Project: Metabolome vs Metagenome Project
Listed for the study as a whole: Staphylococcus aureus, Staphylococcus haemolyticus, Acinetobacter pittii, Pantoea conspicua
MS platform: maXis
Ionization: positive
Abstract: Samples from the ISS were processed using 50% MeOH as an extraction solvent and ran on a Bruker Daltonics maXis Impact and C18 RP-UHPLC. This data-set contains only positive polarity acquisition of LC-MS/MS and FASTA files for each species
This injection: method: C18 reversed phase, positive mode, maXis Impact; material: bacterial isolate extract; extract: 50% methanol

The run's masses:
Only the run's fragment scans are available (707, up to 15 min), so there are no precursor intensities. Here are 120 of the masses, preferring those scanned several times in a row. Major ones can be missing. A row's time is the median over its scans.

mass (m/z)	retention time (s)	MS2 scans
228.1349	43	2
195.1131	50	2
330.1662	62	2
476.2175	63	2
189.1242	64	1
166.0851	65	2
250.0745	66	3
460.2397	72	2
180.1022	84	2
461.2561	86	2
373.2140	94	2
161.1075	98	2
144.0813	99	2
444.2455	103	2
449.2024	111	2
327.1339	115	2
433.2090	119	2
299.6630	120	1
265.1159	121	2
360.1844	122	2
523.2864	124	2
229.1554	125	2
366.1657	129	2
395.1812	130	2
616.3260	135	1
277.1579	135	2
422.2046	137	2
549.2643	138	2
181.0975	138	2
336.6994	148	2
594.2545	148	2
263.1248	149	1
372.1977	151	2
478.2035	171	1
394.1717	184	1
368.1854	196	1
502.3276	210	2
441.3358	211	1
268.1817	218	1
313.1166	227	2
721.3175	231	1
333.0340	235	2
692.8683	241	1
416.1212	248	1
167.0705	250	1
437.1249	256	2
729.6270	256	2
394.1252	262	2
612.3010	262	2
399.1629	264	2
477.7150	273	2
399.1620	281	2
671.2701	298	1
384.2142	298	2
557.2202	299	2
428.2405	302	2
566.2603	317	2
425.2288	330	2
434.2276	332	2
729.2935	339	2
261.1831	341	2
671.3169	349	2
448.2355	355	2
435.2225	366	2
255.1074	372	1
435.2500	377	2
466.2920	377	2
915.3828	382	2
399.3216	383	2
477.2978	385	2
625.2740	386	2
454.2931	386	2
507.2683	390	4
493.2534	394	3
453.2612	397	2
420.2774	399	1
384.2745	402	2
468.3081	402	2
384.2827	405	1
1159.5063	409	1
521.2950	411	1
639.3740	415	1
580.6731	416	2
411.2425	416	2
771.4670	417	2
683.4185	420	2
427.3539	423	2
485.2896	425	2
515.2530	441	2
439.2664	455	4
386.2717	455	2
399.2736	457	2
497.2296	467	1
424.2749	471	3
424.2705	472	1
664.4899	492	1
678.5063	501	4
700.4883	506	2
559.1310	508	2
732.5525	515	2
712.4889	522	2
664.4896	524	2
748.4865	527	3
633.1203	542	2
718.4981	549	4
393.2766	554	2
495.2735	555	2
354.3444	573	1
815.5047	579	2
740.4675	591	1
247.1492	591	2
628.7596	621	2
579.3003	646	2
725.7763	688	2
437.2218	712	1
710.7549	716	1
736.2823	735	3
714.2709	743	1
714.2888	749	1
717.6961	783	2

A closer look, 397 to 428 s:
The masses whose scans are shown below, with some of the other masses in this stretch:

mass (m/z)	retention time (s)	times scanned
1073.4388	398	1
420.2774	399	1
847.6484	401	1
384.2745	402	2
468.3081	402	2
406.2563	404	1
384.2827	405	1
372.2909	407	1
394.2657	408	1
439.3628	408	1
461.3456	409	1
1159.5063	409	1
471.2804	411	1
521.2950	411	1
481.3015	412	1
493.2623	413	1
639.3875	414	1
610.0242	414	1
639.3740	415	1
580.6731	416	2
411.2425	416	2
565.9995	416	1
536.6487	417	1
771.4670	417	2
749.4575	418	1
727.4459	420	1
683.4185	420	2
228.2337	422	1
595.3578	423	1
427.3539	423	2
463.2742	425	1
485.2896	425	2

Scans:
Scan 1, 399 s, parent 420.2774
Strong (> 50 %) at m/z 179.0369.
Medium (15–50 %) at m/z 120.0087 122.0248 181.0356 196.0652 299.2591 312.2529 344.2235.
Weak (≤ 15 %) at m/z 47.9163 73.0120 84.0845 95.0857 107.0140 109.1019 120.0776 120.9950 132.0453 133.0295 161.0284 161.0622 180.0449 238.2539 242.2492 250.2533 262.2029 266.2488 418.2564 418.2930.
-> Ion C21H42NO5S+, likely [M+H]+ of C21H41NO5S; structure open. Confidence 0.81. Likely class: Carboxylic acids and derivatives. A better scan would help confirm this.
Possible structures for C21H41NO5S [M+H]+ (probability): 18% CCCCCCCCCCCCCCC(=O)NC(CSCC(O)CO)C(=O)O (in silico); 82% none of these
Assigned peaks: 344.2235 C18H34NO3S+; 312.2529 C18H34NO3+; 299.2591 C18H35O3+; 266.2488 C17H32NO+; 250.2533 C17H32N+; 238.2539 C16H32N+; 179.0369 C6H11O4S+; 161.0622 C7H13O2S+; 161.0284 C9H7NS+•; 120.9950 C3H5O3S+; 109.1019 C8H13+; 95.0857 C7H11+

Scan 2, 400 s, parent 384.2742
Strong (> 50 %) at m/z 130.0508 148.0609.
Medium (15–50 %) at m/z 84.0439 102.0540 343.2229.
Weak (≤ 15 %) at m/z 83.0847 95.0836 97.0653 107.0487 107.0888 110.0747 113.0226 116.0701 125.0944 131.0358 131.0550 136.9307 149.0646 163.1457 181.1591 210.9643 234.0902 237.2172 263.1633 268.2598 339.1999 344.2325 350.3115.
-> The ion is C21H38NO5+.

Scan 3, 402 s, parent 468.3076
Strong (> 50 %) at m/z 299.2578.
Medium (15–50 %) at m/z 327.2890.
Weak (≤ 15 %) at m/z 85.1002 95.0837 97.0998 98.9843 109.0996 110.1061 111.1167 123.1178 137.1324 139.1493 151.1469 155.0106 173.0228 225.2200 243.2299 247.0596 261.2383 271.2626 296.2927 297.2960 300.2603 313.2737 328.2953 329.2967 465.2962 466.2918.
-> [M+H]+ of LPE 17:0, C22H46NO7P (rule-based lipid annotation).
Assigned peaks: 327.2890 C20H39O3+; 299.2578 C18H35O3+; 296.2927 C19H38NO+; 155.0106 C3H8O5P+; 98.9843 H4O4P+

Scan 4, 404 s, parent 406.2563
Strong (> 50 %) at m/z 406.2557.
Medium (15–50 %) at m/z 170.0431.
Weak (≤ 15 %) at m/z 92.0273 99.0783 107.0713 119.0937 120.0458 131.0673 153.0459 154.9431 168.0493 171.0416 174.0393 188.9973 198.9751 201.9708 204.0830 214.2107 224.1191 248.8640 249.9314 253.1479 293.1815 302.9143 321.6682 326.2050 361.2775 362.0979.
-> The ion is C21H37NNaO5+. This ion alone may not settle the call.

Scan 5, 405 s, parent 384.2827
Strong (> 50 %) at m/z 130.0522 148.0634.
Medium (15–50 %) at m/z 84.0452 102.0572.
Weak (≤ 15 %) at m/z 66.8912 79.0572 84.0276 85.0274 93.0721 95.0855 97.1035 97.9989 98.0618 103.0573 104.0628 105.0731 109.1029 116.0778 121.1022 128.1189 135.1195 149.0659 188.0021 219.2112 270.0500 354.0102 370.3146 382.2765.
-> Small ions: 95.0855 C7H11+, 84.0452 C4H6NO+.

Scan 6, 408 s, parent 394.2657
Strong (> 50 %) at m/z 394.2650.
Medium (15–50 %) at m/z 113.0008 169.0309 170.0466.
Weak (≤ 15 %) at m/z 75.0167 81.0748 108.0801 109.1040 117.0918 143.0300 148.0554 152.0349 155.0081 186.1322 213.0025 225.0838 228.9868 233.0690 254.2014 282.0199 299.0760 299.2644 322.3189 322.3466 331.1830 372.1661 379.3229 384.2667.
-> Small ions: 117.0918 C6H13O2+, 108.0801 C7H10N+.

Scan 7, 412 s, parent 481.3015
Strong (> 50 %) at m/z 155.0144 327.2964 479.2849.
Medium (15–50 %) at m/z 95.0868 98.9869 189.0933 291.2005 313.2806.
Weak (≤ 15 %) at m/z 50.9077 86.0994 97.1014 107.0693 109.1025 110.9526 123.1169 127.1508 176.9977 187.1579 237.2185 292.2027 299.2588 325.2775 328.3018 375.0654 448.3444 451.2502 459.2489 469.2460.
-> Small ions: 123.1169 C9H15+, 107.0693 C4H11O3+, 97.1014 C7H13+.

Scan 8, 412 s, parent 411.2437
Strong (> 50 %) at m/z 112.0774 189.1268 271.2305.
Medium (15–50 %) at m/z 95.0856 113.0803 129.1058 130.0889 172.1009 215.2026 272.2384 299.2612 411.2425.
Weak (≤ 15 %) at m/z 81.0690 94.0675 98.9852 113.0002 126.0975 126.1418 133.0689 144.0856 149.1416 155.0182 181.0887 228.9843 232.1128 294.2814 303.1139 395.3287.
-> Small ions: 95.0856 C7H11+, 81.0690 C6H9+.

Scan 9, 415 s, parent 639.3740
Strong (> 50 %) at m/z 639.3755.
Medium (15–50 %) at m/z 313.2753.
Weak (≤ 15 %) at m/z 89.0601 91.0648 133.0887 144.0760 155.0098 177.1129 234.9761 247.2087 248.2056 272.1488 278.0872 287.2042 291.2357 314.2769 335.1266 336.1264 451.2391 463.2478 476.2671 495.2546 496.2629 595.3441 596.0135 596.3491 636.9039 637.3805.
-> Small ions: 144.0760 C5H10N3O2+, 89.0601 C4H9O2+.

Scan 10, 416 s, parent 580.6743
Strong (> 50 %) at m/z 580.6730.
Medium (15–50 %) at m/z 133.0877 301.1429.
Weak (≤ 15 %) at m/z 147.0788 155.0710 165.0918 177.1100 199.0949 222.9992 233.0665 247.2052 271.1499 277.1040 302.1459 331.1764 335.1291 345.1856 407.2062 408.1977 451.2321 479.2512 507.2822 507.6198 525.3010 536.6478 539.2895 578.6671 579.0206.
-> Small ions: 165.0918 C10H13O2+, 155.0710 C8H11O3+.

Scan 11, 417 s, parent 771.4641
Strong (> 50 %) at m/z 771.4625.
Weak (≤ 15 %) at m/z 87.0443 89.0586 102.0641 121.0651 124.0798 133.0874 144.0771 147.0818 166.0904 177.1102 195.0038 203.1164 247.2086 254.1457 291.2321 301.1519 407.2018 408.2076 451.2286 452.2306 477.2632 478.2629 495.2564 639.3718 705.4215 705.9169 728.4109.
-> Small ions: 121.0651 C8H9O+, 89.0586 C4H9O2+, 87.0443 C4H7O2+.

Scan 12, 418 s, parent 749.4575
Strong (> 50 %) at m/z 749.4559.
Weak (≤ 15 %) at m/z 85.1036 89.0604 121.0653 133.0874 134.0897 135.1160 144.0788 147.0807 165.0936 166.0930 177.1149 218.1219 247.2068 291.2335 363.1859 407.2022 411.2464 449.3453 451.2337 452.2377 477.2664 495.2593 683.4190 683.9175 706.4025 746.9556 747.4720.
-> Small ions: 135.1160 C10H15+, 121.0653 C8H9O+, 89.0604 C4H9O2+.

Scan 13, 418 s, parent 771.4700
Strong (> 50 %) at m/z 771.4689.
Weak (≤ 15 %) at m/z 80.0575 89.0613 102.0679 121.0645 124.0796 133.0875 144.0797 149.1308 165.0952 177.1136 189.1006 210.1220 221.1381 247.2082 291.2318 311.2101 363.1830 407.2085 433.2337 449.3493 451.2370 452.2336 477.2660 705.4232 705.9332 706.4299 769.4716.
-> Small ions: 144.0797 C10H10N+.

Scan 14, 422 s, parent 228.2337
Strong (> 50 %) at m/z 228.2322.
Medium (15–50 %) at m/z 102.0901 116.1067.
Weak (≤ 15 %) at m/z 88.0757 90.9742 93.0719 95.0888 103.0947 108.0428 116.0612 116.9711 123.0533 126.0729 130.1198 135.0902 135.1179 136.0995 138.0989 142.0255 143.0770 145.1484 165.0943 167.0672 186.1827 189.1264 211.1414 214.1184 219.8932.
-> Ion formula probably C14H30NO+. This spectrum alone may not be enough to confirm it.

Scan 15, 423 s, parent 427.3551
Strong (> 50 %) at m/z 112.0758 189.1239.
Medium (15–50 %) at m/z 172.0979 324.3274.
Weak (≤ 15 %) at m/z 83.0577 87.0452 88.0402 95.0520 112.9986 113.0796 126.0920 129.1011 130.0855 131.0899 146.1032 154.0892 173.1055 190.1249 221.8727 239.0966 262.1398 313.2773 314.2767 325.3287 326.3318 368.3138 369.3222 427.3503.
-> Small ions: 126.0920 C7H12NO+, 112.0758 C6H10NO+. Ranked ion formulas (unconfirmed): C24H47N2O4+ 0.13.

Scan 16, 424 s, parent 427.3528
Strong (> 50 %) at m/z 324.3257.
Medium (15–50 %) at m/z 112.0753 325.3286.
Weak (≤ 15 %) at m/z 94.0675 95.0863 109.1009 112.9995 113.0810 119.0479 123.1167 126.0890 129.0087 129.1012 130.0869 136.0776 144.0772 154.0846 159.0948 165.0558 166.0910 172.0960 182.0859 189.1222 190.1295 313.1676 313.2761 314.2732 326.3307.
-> Ion formula probably C24H47N2O4+. Confidence 0.59.
Possible structures for C24H46N2O4 [M+H]+ (probability): 14% 6-acetamido-2-(hexadecanoylamino)hexanoic acid, CCCCCCCCCCCCCCCC(=O)NC(CCCCNC(C)=O)C(=O)O; 12% 6-(dodecanoylamino)-2-(hexanoylamino)hexanoic acid, CCCCCCCCCCCC(=O)NCCCCC(NC(=O)CCCCC)C(=O)O; 11% 2-acetamido-6-(hexadecanoylamino)hexanoic acid, CCCCCCCCCCCCCCCC(=O)NCCCCC(NC(C)=O)C(=O)O; 63% none of these
Assigned peaks: 324.3257 C21H42NO+; 189.1222 C8H17N2O3+; 172.0960 C8H14NO3+; 112.0753 C6H10NO+

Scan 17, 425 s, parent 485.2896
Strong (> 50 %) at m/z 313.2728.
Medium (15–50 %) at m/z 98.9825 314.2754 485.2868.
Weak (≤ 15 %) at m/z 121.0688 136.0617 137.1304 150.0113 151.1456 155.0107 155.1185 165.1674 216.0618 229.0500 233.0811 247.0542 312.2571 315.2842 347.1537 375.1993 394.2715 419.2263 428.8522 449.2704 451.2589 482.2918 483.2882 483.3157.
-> Probably LPG 16:0, C22H45O9P, as [M+H]+. Confidence 0.75.
Assigned peaks: 485.2868 C22H46O9P+ (precursor); 313.2728 C19H37O3+; 233.0811 C13H13O4+; 155.0107 C3H8O5P+

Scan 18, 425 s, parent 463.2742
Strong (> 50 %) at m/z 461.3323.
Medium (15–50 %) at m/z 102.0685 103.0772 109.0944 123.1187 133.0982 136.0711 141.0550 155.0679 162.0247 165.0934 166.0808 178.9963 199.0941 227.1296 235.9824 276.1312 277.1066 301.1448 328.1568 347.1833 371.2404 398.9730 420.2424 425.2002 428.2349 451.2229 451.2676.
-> Losses from the precursor: H2O + NH3 to 428.2349. Small ions: 141.0550 C7H9O3+.

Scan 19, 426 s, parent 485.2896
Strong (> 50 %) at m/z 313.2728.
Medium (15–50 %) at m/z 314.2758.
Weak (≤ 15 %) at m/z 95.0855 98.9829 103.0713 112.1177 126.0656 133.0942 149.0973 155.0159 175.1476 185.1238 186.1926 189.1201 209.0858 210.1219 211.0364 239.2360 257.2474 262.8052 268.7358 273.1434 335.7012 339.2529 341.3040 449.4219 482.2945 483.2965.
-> Probably LPG 16:0, C22H45O9P, as [M+H]+. Confidence 0.75.
Assigned peaks: 341.3040 C21H41O3+; 339.2529 C20H35O4+; 313.2728 C19H37O3+; 257.2474 C16H33O2+; 239.2360 C16H31O+; 211.0364 C6H12O6P+; 175.1476 C13H19+; 95.0855 C7H11+

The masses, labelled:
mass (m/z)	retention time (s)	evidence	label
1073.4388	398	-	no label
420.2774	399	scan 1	probably C21H41NO5S [M+H]+
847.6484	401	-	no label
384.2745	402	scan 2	probably C21H38NO5+
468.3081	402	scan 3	LPE 17:0, C22H46NO7P [M+H]+
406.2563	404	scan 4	probably C21H37NNaO5+
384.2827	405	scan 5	no label
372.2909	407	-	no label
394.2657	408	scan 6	no label
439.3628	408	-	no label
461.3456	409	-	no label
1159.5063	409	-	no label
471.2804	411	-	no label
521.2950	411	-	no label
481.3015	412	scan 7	no label
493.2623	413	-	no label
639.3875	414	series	likely a PEG-type polymer or detergent, one of a series with steps of C2H4O
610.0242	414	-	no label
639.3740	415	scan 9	no label
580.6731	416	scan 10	no label
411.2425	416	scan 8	no label
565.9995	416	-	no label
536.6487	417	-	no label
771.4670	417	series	likely a PEG-type polymer or detergent, one of a series with steps of C2H4O
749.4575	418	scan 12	no label
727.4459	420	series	likely a PEG-type polymer or detergent, one of a series with steps of C2H4O
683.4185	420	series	likely a PEG-type polymer or detergent, one of a series with steps of C2H4O
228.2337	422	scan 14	tentatively C14H30NO+
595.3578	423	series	likely a PEG-type polymer or detergent, one of a series with steps of C2H4O
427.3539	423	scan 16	tentatively C24H47N2O4+
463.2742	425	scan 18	no label
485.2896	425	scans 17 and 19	likely LPG 16:0, C22H45O9P [M+H]+